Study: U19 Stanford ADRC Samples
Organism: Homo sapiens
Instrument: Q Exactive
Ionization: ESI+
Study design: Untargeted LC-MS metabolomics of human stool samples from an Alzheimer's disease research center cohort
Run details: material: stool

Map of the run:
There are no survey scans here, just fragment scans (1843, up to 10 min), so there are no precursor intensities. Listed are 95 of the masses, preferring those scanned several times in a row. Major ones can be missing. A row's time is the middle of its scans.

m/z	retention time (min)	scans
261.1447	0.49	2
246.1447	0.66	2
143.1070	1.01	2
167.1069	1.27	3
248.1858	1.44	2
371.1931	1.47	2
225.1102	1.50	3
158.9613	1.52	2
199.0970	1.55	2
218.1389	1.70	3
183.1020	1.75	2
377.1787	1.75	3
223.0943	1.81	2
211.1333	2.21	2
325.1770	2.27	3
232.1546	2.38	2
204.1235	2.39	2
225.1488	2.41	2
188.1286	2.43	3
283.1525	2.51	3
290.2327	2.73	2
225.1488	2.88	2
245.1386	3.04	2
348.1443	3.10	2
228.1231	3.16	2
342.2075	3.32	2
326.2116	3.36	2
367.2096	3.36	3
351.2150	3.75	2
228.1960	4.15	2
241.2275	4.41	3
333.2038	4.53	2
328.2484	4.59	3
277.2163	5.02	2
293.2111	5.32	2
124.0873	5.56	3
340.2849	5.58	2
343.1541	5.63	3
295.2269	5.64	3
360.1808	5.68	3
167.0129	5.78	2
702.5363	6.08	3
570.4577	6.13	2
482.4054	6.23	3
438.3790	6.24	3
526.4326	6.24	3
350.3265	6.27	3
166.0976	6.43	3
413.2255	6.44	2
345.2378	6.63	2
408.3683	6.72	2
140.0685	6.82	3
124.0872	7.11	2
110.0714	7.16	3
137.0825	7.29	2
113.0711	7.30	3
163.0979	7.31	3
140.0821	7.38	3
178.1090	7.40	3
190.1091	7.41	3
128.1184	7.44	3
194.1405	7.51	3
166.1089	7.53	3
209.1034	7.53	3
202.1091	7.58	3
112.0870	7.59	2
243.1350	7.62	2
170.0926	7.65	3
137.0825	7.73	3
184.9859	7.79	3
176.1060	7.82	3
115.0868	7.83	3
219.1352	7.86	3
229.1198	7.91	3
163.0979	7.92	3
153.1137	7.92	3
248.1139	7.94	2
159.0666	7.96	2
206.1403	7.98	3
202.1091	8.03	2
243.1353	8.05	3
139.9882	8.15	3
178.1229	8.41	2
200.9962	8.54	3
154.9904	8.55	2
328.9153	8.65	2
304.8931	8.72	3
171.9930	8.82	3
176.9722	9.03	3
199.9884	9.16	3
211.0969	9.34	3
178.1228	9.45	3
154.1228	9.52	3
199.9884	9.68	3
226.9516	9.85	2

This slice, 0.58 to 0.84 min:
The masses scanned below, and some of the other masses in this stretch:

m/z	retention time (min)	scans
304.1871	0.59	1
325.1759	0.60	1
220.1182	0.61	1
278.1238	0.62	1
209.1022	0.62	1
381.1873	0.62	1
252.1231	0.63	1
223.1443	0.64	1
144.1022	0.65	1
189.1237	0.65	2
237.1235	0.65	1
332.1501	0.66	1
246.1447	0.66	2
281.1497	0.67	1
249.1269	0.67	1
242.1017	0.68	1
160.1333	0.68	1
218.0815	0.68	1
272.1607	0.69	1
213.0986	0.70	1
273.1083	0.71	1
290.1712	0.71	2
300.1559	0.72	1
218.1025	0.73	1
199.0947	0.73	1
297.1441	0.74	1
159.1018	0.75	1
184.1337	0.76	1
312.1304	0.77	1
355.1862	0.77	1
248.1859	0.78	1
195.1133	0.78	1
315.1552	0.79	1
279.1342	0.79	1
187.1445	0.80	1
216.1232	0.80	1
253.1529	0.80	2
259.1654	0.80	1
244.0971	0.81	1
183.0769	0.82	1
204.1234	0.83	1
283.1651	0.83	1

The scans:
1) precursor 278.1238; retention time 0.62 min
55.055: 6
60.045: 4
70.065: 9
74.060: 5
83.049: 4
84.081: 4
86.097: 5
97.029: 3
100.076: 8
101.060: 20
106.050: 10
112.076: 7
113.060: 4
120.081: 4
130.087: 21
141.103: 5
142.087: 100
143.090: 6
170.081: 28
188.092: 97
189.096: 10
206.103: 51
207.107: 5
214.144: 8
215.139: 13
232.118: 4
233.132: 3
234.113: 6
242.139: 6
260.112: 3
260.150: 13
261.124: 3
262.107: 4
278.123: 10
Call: C11H20NO7+; most likely C11H19NO7 as [M+H]+. No structure assigned. Confidence 0.98.
Peak formulas, by exact mass:
  m/z 55.055 C4H7+
  m/z 60.045 C2H6NO+
  m/z 70.065 C4H8N+
  m/z 74.060 C3H8NO+
  m/z 86.097 C5H12N+
  m/z 100.076 C5H10NO+
  m/z 101.060 C5H9O2+
  m/z 106.050 C3H8NO3+
  m/z 112.076 C6H10NO+
  m/z 130.087 C6H12NO2+
  m/z 142.087 C7H12NO2+
  m/z 170.081 C8H12NO3+
  m/z 188.092 C8H14NO4+ (C3H6O3 lost)
  m/z 206.103 C8H16NO5+ (C3H4O2 lost)
  m/z 278.123 precursor

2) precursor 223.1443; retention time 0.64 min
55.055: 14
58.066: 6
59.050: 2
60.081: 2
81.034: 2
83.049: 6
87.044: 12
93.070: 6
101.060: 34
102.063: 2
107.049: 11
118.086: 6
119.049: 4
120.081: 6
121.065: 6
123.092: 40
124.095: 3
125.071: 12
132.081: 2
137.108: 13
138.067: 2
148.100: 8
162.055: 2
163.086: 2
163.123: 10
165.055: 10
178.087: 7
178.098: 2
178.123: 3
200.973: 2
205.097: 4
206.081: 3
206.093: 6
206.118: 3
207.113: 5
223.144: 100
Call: Ion formula probably C12H19N2O2+. Confidence 0.89.
Peak formulas, by exact mass:
  m/z 55.055 C4H7+
  m/z 58.066 C3H8N+
  m/z 59.050 C3H7O+
  m/z 60.081 C3H10N+
  m/z 81.034 C5H5O+
  m/z 83.049 C5H7O+
  m/z 87.044 C4H7O2+
  m/z 93.070 C7H9+
  m/z 101.060 C5H9O2+
  m/z 107.049 C7H7O+
  m/z 118.086 C5H12NO2+
  m/z 119.049 C8H7O+
  m/z 120.081 C8H10N+
  m/z 121.065 C8H9O+
  m/z 123.092 C7H11N2+
  m/z 125.071 C6H9N2O+ (C6H10O lost)
  m/z 132.081 C9H10N+ (C3H9NO2 lost)
  m/z 137.108 C8H13N2+ (C4H6O2 lost)
  m/z 148.100 C9H12N2+•
  m/z 163.086 C9H11N2O+ (C3H8O lost)
  m/z 163.123 C10H15N2+ (C2H4O2 lost)
  m/z 178.087 C10H12NO2+ (C2H7N lost)
  m/z 178.123 C11H16NO+ (CH3NO lost)
  m/z 206.118 C12H16NO2+ (NH3 lost)
  m/z 207.113 C11H15N2O2+ (CH4 lost)
  m/z 223.144 precursor

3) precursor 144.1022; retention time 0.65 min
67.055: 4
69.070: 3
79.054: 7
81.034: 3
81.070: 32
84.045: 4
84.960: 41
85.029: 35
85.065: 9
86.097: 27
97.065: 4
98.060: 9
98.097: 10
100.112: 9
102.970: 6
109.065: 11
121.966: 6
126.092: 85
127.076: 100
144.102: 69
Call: Ion formula C7H14NO2+; adduct and structure open. Confidence 0.99.
Peak formulas, by exact mass:
  m/z 79.054 C6H7+
  m/z 81.070 C6H9+ (CH5NO2 lost)
  m/z 85.029 C4H5O2+ (C3H9N lost)
  m/z 85.065 C5H9O+ (C2H5NO lost)
  m/z 86.097 C5H12N+ (C2H2O2 lost)
  m/z 98.060 C5H8NO+ (C2H6O lost)
  m/z 98.097 C6H12N+ (CH2O2 lost)
  m/z 100.112 C6H14N+ (CO2 lost)
  m/z 109.065 C7H9O+ (H2O + NH3 lost)
  m/z 126.092 C7H12NO+ (H2O lost)
  m/z 127.076 C7H11O2+ (NH3 lost)
  m/z 144.102 precursor

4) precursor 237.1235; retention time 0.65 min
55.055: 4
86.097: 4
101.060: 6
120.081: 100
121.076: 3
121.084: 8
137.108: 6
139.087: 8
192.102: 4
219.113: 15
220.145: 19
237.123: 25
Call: C12H17N2O3+; most likely C12H16N2O3 as [M+H]+. No structure assigned. Confidence 0.96.
Peak formulas, by exact mass:
  m/z 55.055 C4H7+
  m/z 101.060 C5H9O2+
  m/z 120.081 C8H10N+
  m/z 137.108 C8H13N2+
  m/z 139.087 C7H11N2O+ (C5H6O2 lost)
  m/z 219.113 C12H15N2O2+ (H2O lost)
  m/z 237.123 precursor

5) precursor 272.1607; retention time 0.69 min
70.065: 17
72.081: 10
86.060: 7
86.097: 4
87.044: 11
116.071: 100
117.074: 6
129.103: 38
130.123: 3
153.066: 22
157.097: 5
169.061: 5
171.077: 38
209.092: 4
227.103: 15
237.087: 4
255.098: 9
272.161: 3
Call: C12H22N3O4+; most likely C12H21N3O4 as [M+H]+. No structure assigned. Confidence 0.97. Class: Carboxylic acids and derivatives.
Structure candidates for C12H21N3O4 [M+H]+, most likely first:
  Gly-Val-Pro, CC(C)C(NC(=O)CN)C(=O)N1CCCC1C(=O)O, p=0.13
  CCC(C)C(NC(N)=O)C(=O)N1CCCC1C(=O)O (in silico), p=0.04
  something else, p=0.83
Peak formulas, by exact mass:
  m/z 70.065 C4H8N+
  m/z 72.081 C4H10N+
  m/z 86.060 C4H8NO+
  m/z 87.044 C4H7O2+
  m/z 116.071 C5H10NO2+
  m/z 129.103 C6H13N2O+
  m/z 153.066 C7H9N2O2+
  m/z 157.097 C7H13N2O2+
  m/z 169.061 C7H9N2O3+
  m/z 171.077 C7H11N2O3+
  m/z 209.092 C10H13N2O3+
  m/z 227.103 C10H15N2O4+ (C2H7N lost)
  m/z 272.161 precursor

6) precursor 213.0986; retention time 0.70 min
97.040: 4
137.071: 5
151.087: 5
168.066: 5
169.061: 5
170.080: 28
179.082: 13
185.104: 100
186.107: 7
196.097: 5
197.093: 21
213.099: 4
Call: C8H13N4O3+; most likely C8H12N4O3 as [M+H]+. No structure assigned. Confidence 0.93.
Structure candidates for C8H12N4O3 [M+H]+, most likely first:
  CN(C=O)c1c(N)n(C)c(=O)n(C)c1=O, p=0.48
  something else, p=0.52
Peak formulas, by exact mass:
  m/z 137.071 C7H9N2O+ (CH4N2O2 lost)
  m/z 169.061 C7H9N2O3+ (CH4N2 lost)
  m/z 170.080 C6H10N4O2+•
  m/z 185.104 C7H13N4O2+ (CO lost)
  m/z 213.099 precursor

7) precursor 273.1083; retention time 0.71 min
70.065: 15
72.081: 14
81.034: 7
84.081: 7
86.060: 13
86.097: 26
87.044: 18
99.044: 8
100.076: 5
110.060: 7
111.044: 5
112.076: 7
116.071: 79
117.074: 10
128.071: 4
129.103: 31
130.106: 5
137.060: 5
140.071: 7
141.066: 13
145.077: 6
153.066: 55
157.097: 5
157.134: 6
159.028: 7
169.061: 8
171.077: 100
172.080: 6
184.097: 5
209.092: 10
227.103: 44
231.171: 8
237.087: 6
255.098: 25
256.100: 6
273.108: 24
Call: C11H17N2O6+; most likely C11H16N2O6 as [M+H]+. No structure assigned. Confidence 0.88. Class: Carboxylic acids and derivatives.
Peak formulas, by exact mass:
  m/z 70.065 C4H8N+
  m/z 72.081 C4H10N+
  m/z 81.034 C5H5O+
  m/z 84.081 C5H10N+
  m/z 86.060 C4H8NO+
  m/z 86.097 C5H12N+
  m/z 87.044 C4H7O2+
  m/z 99.044 C5H7O2+
  m/z 100.076 C5H10NO+
  m/z 110.060 C6H8NO+
  m/z 111.044 C6H7O2+
  m/z 112.076 C6H10NO+
  m/z 116.071 C5H10NO2+
  m/z 128.071 C6H10NO2+
  m/z 129.103 C6H13N2O+
  m/z 137.060 C8H9O2+
  m/z 140.071 C7H10NO2+
  m/z 141.066 C6H9N2O2+
  m/z 145.077 C9H9N2+
  m/z 153.066 C7H9N2O2+
  m/z 157.097 C7H13N2O2+
  m/z 157.134 C8H17N2O+
  m/z 169.061 C7H9N2O3+
  m/z 171.077 C7H11N2O3+
  m/z 184.097 C9H14NO3+ (C2H3NO3 lost)
  m/z 209.092 C10H13N2O3+ (CH2O2 + H2O lost)
  m/z 227.103 C10H15N2O4+ (CH2O2 lost)
  m/z 237.087 C11H13N2O4+ (2 H2O lost)
  m/z 255.098 C11H15N2O5+ (H2O lost)
  m/z 273.108 precursor

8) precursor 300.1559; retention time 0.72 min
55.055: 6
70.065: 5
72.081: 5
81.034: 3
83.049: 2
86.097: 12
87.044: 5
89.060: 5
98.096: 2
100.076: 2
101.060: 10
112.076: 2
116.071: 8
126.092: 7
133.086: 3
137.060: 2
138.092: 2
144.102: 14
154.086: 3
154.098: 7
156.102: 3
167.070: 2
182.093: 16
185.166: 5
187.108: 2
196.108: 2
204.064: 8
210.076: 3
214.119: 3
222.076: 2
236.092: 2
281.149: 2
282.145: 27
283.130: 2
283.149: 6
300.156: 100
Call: Ion formula probably C13H22N3O5+. Confidence 0.77.
Peak formulas, by exact mass:
  m/z 55.055 C4H7+
  m/z 70.065 C4H8N+
  m/z 72.081 C4H10N+
  m/z 81.034 C5H5O+
  m/z 83.049 C5H7O+
  m/z 86.097 C5H12N+
  m/z 87.044 C4H7O2+
  m/z 89.060 C4H9O2+
  m/z 98.096 C6H12N+
  m/z 100.076 C5H10NO+
  m/z 101.060 C5H9O2+
  m/z 112.076 C6H10NO+
  m/z 116.071 C5H10NO2+
  m/z 126.092 C7H12NO+
  m/z 133.086 C6H13O3+
  m/z 137.060 C8H9O2+
  m/z 138.092 C8H12NO+
  m/z 144.102 C7H14NO2+
  m/z 154.086 C8H12NO2+
  m/z 154.098 C7H12N3O+
  m/z 156.102 C8H14NO2+
  m/z 167.070 C9H11O3+
  m/z 182.093 C8H12N3O2+
  m/z 185.166 C10H21N2O+
  m/z 187.108 C8H15N2O3+
  m/z 196.108 C9H14N3O2+
  m/z 210.076 C10H12NO4+ (C3H10N2O lost)
  m/z 214.119 C9H16N3O3+ (C4H6O2 lost)
  m/z 222.076 C11H12NO4+
  m/z 236.092 C12H14NO4+
  m/z 282.145 C13H20N3O4+ (H2O lost)
  m/z 283.130 C13H19N2O5+ (NH3 lost)
  m/z 300.156 precursor

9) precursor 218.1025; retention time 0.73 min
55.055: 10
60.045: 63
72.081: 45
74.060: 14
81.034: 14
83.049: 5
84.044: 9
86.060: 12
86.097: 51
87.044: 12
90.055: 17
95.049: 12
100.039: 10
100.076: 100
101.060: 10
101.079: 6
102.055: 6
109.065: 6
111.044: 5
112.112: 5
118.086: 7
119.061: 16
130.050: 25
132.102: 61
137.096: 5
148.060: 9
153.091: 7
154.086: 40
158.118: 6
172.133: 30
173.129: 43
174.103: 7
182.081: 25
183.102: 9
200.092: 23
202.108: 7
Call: C9H16NO5+; most likely C9H15NO5 as [M+H]+. No structure assigned. Confidence 0.98.
Peak formulas, by exact mass:
  m/z 55.055 C4H7+
  m/z 60.045 C2H6NO+
  m/z 72.081 C4H10N+
  m/z 74.060 C3H8NO+
  m/z 81.034 C5H5O+
  m/z 83.049 C5H7O+
  m/z 84.044 C4H6NO+
  m/z 86.060 C4H8NO+
  m/z 86.097 C5H12N+
  m/z 87.044 C4H7O2+
  m/z 90.055 C3H8NO2+
  m/z 95.049 C6H7O+
  m/z 100.039 C4H6NO2+
  m/z 100.076 C5H10NO+
  m/z 101.060 C5H9O2+
  m/z 102.055 C4H8NO2+
  m/z 109.065 C7H9O+
  m/z 111.044 C6H7O2+
  m/z 112.112 C7H14N+
  m/z 118.086 C5H12NO2+
  m/z 130.050 C5H8NO3+ (C4H8O2 lost)
  m/z 132.102 C6H14NO2+ (C3H2O3 lost)
  m/z 148.060 C5H10NO4+ (C4H6O lost)
  m/z 154.086 C8H12NO2+ (CH2O2 + H2O lost)
  m/z 182.081 C9H12NO3+ (2 H2O lost)
  m/z 200.092 C9H14NO4+ (H2O lost)

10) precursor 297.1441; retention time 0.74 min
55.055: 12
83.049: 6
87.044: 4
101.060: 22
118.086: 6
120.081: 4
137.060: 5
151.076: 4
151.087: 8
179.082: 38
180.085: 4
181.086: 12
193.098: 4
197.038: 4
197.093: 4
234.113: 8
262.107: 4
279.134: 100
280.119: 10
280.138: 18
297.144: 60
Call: Precursor ion composition C14H21N2O5+; no structure assigned.
Peak formulas, by exact mass:
  m/z 55.055 C4H7+
  m/z 83.049 C5H7O+
  m/z 87.044 C4H7O2+
  m/z 101.060 C5H9O2+
  m/z 118.086 C5H12NO2+
  m/z 120.081 C8H10N+
  m/z 137.060 C8H9O2+
  m/z 151.087 C8H11N2O+
  m/z 179.082 C9H11N2O2+
  m/z 234.113 C13H16NO3+ (CH5NO2 lost)
  m/z 262.107 C14H16NO4+ (H2O + NH3 lost)
  m/z 279.134 C14H19N2O4+ (H2O lost)
  m/z 280.119 C14H18NO5+ (NH3 lost)
  m/z 297.144 precursor

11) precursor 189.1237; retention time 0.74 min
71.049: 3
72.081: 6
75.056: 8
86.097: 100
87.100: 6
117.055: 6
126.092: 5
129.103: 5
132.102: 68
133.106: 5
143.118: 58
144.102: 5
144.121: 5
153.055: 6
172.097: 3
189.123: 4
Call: Ion formula C8H17N2O3+; adduct and structure open. Confidence 1.00. Class: Carboxylic acids and derivatives.
Peak formulas, by exact mass:
  m/z 72.081 C4H10N+
  m/z 75.056 C2H7N2O+
  m/z 86.097 C5H12N+
  m/z 117.055 C5H9O3+ (C3H8N2 lost)
  m/z 126.092 C7H12NO+ (CH5NO2 lost)
  m/z 129.103 C6H13N2O+ (C2H4O2 lost)
  m/z 132.102 C6H14NO2+ (C2H3NO lost)
  m/z 143.118 C7H15N2O+ (CH2O2 lost)
  m/z 144.102 C7H14NO2+ (CH3NO lost)
  m/z 189.123 precursor

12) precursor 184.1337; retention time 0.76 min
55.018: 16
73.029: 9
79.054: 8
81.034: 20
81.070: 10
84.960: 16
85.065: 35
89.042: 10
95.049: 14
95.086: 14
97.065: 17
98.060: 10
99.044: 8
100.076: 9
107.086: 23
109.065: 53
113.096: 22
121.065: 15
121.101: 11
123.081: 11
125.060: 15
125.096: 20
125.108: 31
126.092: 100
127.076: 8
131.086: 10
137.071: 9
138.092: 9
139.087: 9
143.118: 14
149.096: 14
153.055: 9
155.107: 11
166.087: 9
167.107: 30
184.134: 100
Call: Ion formula probably C10H18NO2+. Confidence 0.89.
Peak formulas, by exact mass:
  m/z 55.018 C3H3O+
  m/z 73.029 C3H5O2+
  m/z 79.054 C6H7+
  m/z 81.034 C5H5O+
  m/z 81.070 C6H9+
  m/z 85.065 C5H9O+ (C5H9NO lost)
  m/z 95.049 C6H7O+ (C4H11NO lost)
  m/z 95.086 C7H11+ (C3H7NO2 lost)
  m/z 97.065 C6H9O+ (C4H9NO lost)
  m/z 98.060 C5H8NO+ (C5H10O lost)
  m/z 99.044 C5H7O2+ (C5H11N lost)
  m/z 100.076 C5H10NO+ (C5H8O lost)
  m/z 107.086 C8H11+ (C2H7NO2 lost)
  m/z 109.065 C7H9O+ (C3H9NO lost)
  m/z 113.096 C7H13O+ (C3H5NO lost)
  m/z 121.065 C8H9O+
  m/z 121.101 C9H13+ (CH5NO2 lost)
  m/z 123.081 C8H11O+ (C2H7NO lost)
  m/z 125.060 C7H9O2+ (C3H9N lost)
  m/z 125.096 C8H13O+ (C2H5NO lost)
  m/z 126.092 C7H12NO+ (C3H6O lost)
  m/z 127.076 C7H11O2+ (C3H7N lost)
  m/z 131.086 C10H11+ (2 H2O + NH3 lost)
  m/z 138.092 C8H12NO+ (C2H6O lost)
  m/z 149.096 C10H13O+ (H2O + NH3 lost)
  m/z 155.107 C9H15O2+ (CH3N lost)
  m/z 167.107 C10H15O2+ (NH3 lost)
  m/z 184.134 precursor

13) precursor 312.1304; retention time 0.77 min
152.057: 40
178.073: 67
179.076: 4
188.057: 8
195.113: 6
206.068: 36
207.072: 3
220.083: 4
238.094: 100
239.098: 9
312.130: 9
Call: C12H18N5O5+; most likely C12H17N5O5 as [M+H]+. No structure assigned. Confidence 0.87. Class: Imidazopyrimidines.
Peak formulas, by exact mass:
  m/z 152.057 C5H6N5O+
  m/z 178.073 C7H8N5O+
  m/z 195.113 C10H15N2O2+
  m/z 206.068 C8H8N5O2+
  m/z 220.083 C9H10N5O2+ (C3H8O3 lost)
  m/z 238.094 C9H12N5O3+ (C3H6O2 lost)
  m/z 312.130 precursor

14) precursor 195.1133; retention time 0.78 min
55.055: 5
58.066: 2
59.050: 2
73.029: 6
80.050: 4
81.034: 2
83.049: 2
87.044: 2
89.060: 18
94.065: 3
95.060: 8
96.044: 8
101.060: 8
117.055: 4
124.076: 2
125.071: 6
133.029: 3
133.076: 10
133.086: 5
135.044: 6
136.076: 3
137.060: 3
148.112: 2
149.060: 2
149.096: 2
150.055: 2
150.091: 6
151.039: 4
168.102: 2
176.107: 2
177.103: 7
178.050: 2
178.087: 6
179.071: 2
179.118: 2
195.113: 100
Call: Ion formula probably C10H15N2O2+. Confidence 0.77.
Peak formulas, by exact mass:
  m/z 55.055 C4H7+
  m/z 58.066 C3H8N+
  m/z 59.050 C3H7O+
  m/z 73.029 C3H5O2+
  m/z 80.050 C5H6N+
  m/z 81.034 C5H5O+
  m/z 83.049 C5H7O+
  m/z 87.044 C4H7O2+
  m/z 94.065 C6H8N+
  m/z 95.060 C5H7N2+
  m/z 96.044 C5H6NO+ (C5H9NO lost)
  m/z 101.060 C5H9O2+ (C5H6N2 lost)
  m/z 124.076 C7H10NO+ (C3H5NO lost)
  m/z 125.071 C6H9N2O+ (C4H6O lost)
  m/z 133.076 C8H9N2+ (C2H6O2 lost)
  m/z 135.044 C8H7O2+ (C2H8N2 lost)
  m/z 136.076 C8H10NO+ (C2H5NO lost)
  m/z 137.060 C8H9O2+ (C2H6N2 lost)
  m/z 149.060 C9H9O2+ (CH6N2 lost)
  m/z 150.055 C8H8NO2+ (C2H7N lost)
  m/z 150.091 C9H12NO+ (CH3NO lost)
  m/z 168.102 C9H14NO2+ (HCN lost)
  m/z 177.103 C10H13N2O+ (H2O lost)
  m/z 178.087 C10H12NO2+ (NH3 lost)
  m/z 195.113 precursor

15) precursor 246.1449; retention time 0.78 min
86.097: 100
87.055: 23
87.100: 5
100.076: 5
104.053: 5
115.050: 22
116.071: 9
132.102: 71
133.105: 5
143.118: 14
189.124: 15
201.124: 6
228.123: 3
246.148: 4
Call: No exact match. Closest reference: H-Gly-Gly-Pro-OH, NCC(=O)NCC(=O)N1CCCC1C(=O)O ([M+H]+ 230.1135), shifted by +16.0313 (+CH4). That gives C10H19N3O4 ([M+H]+). The formula is firmer than the structure.
Peak formulas, by exact mass:
  m/z 86.097 C5H12N+
  m/z 87.055 C3H7N2O+
  m/z 115.050 C4H7N2O2+
  m/z 116.071 C5H10NO2+
  m/z 132.102 C6H14NO2+
  m/z 143.118 C7H15N2O+
  m/z 189.124 C8H17N2O3+ (C2H3NO lost)
  m/z 201.124 C9H17N2O3+ (CH3NO lost)
  m/z 246.148 precursor

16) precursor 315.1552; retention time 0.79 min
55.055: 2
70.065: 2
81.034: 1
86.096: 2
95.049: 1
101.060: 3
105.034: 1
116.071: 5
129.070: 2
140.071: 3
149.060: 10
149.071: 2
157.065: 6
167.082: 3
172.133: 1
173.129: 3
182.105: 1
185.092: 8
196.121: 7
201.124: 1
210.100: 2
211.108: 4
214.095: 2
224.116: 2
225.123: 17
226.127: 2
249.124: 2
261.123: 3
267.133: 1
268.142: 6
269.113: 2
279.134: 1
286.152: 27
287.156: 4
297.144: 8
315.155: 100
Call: Ion formula probably C14H23N2O6+. Confidence 0.81.
Peak formulas, by exact mass:
  m/z 55.055 C4H7+
  m/z 70.065 C4H8N+
  m/z 81.034 C5H5O+
  m/z 86.096 C5H12N+
  m/z 95.049 C6H7O+
  m/z 101.060 C5H9O2+
  m/z 105.034 C7H5O+
  m/z 116.071 C5H10NO2+
  m/z 129.070 C10H9+
  m/z 140.071 C7H10NO2+
  m/z 149.060 C9H9O2+
  m/z 149.071 C8H9N2O+
  m/z 157.065 C11H9O+
  m/z 167.082 C8H11N2O2+
  m/z 172.133 C9H18NO2+
  m/z 173.129 C8H17N2O2+
  m/z 185.092 C8H13N2O3+
  m/z 196.121 C10H16N2O2+•
  m/z 201.124 C9H17N2O3+
  m/z 211.108 C10H15N2O3+
  m/z 225.123 C11H17N2O3+ (C3H6O3 lost)
  m/z 249.124 C13H17N2O3+
  m/z 261.123 C14H17N2O3+ (3 H2O lost)
  m/z 268.142 C13H20N2O4+•
  m/z 269.113 C12H17N2O5+ (C2H6O lost)
  m/z 279.134 C14H19N2O4+ (2 H2O lost)
  m/z 286.152 C13H22N2O5+•
  m/z 297.144 C14H21N2O5+ (H2O lost)
  m/z 315.155 precursor

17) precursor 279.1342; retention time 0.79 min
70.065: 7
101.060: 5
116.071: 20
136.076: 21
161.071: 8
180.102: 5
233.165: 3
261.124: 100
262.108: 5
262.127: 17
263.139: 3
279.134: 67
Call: Ion formula C14H19N2O4+; adduct and structure open. Confidence 1.00. Class: Carboxylic acids and derivatives.
Peak formulas, by exact mass:
  m/z 70.065 C4H8N+
  m/z 101.060 C5H9O2+
  m/z 116.071 C5H10NO2+
  m/z 136.076 C8H10NO+
  m/z 161.071 C9H9N2O+
  m/z 180.102 C10H14NO2+ (C4H5NO2 lost)
  m/z 261.124 C14H17N2O3+ (H2O lost)
  m/z 262.108 C14H16NO4+ (NH3 lost)
  m/z 279.134 precursor

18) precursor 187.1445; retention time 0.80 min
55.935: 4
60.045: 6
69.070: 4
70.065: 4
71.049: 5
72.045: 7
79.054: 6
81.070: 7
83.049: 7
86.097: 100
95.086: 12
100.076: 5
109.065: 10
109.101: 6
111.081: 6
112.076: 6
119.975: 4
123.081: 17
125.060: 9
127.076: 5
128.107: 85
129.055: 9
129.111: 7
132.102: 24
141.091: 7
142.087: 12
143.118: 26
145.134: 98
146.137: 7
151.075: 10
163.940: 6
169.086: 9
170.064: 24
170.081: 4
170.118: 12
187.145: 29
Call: Ion formula C9H19N2O2+; adduct and structure open. Confidence 1.00. Class: Carboxylic acids and derivatives.
Peak formulas, by exact mass:
  m/z 60.045 C2H6NO+
  m/z 69.070 C5H9+
  m/z 70.065 C4H8N+
  m/z 71.049 C4H7O+
  m/z 72.045 C3H6NO+
  m/z 79.054 C6H7+
  m/z 81.070 C6H9+
  m/z 83.049 C5H7O+
  m/z 86.097 C5H12N+
  m/z 95.086 C7H11+ (C2H8N2O2 lost)
  m/z 100.076 C5H10NO+ (C4H9NO lost)
  m/z 109.065 C7H9O+
  m/z 109.101 C8H13+ (CH6N2O2 lost)
  m/z 111.081 C7H11O+ (C2H8N2O lost)
  m/z 112.076 C6H10NO+ (C3H9NO lost)
  m/z 123.081 C8H11O+
  m/z 127.076 C7H11O2+ (C2H8N2 lost)
  m/z 128.107 C7H14NO+ (C2H5NO lost)
  m/z 132.102 C6H14NO2+ (C3H5N lost)
  m/z 141.091 C8H13O2+ (CH6N2 lost)
  m/z 142.087 C7H12NO2+ (C2H7N lost)
  m/z 143.118 C7H15N2O+ (C2H4O lost)
  m/z 145.134 C7H17N2O+ (C2H2O lost)
  m/z 170.118 C9H16NO2+ (NH3 lost)
  m/z 187.145 precursor

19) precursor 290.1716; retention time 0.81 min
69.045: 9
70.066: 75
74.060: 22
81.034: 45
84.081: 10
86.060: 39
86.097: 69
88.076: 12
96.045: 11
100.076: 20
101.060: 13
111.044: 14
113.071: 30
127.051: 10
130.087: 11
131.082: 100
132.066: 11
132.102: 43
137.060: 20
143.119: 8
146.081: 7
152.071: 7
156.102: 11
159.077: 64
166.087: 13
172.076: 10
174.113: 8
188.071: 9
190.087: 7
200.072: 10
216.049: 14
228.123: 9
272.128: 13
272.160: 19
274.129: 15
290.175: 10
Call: C12H24N3O5+; most likely C12H23N3O5 as [M+H]+. No structure assigned. Confidence 0.95.
Peak formulas, by exact mass:
  m/z 69.045 C3H5N2+
  m/z 70.066 C4H8N+
  m/z 74.060 C3H8NO+
  m/z 81.034 C5H5O+
  m/z 84.081 C5H10N+
  m/z 86.060 C4H8NO+
  m/z 86.097 C5H12N+
  m/z 88.076 C4H10NO+
  m/z 96.045 C5H6NO+
  m/z 100.076 C5H10NO+
  m/z 101.060 C5H9O2+
  m/z 111.044 C6H7O2+
  m/z 113.071 C5H9N2O+
  m/z 127.051 C5H7N2O2+
  m/z 130.087 C6H12NO2+
  m/z 131.082 C5H11N2O2+
  m/z 132.066 C5H10NO3+
  m/z 132.102 C6H14NO2+
  m/z 137.060 C8H9O2+
  m/z 143.119 C7H15N2O+
  m/z 146.081 C6H12NO3+
  m/z 152.071 C8H10NO2+
  m/z 156.102 C8H14NO2+
  m/z 159.077 C6H11N2O3+
  m/z 166.087 C9H12NO2+
  m/z 172.076 C11H10NO+
  m/z 174.113 C8H16NO3+
  m/z 190.087 C11H12NO2+
  m/z 228.123 C11H18NO4+ (CH6N2O lost)
  m/z 272.160 C12H22N3O4+ (H2O lost)
  m/z 290.175 precursor

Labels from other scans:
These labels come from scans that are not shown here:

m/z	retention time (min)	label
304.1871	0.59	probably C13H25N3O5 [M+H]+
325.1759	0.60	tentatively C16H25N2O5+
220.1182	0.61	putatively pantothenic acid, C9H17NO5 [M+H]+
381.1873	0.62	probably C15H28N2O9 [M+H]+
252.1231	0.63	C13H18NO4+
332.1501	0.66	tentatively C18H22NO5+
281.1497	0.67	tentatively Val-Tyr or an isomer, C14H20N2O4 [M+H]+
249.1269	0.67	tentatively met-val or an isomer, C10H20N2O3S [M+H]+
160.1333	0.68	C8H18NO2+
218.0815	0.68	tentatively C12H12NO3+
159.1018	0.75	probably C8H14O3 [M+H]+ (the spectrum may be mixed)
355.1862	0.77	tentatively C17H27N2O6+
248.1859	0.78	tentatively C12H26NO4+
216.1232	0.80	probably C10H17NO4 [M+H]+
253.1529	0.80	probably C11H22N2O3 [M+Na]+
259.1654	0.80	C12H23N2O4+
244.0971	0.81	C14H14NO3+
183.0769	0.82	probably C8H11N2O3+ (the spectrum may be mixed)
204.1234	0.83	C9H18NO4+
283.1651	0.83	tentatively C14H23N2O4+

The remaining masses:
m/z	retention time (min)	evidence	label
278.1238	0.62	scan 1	probably C11H19NO7 [M+H]+
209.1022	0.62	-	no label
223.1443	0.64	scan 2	tentatively C12H19N2O2+
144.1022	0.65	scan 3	C7H14NO2+
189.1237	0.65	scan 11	C8H17N2O3+
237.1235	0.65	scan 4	probably C12H16N2O3 [M+H]+
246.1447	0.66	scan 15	probably C10H19N3O4 [M+H]+
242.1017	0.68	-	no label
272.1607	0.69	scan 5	probably C12H21N3O4 [M+H]+
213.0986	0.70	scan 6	probably C8H12N4O3 [M+H]+
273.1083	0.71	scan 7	probably C11H16N2O6 [M+H]+
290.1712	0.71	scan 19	probably C12H23N3O5 [M+H]+
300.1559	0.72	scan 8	tentatively C13H22N3O5+
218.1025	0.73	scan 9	probably C9H15NO5 [M+H]+
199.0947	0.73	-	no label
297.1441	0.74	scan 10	C14H21N2O5+
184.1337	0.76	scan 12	tentatively C10H18NO2+
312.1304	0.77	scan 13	probably C12H17N5O5 [M+H]+
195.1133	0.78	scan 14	tentatively C10H15N2O2+
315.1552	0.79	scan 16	tentatively C14H23N2O6+
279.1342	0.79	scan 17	C14H19N2O4+
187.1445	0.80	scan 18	C9H19N2O2+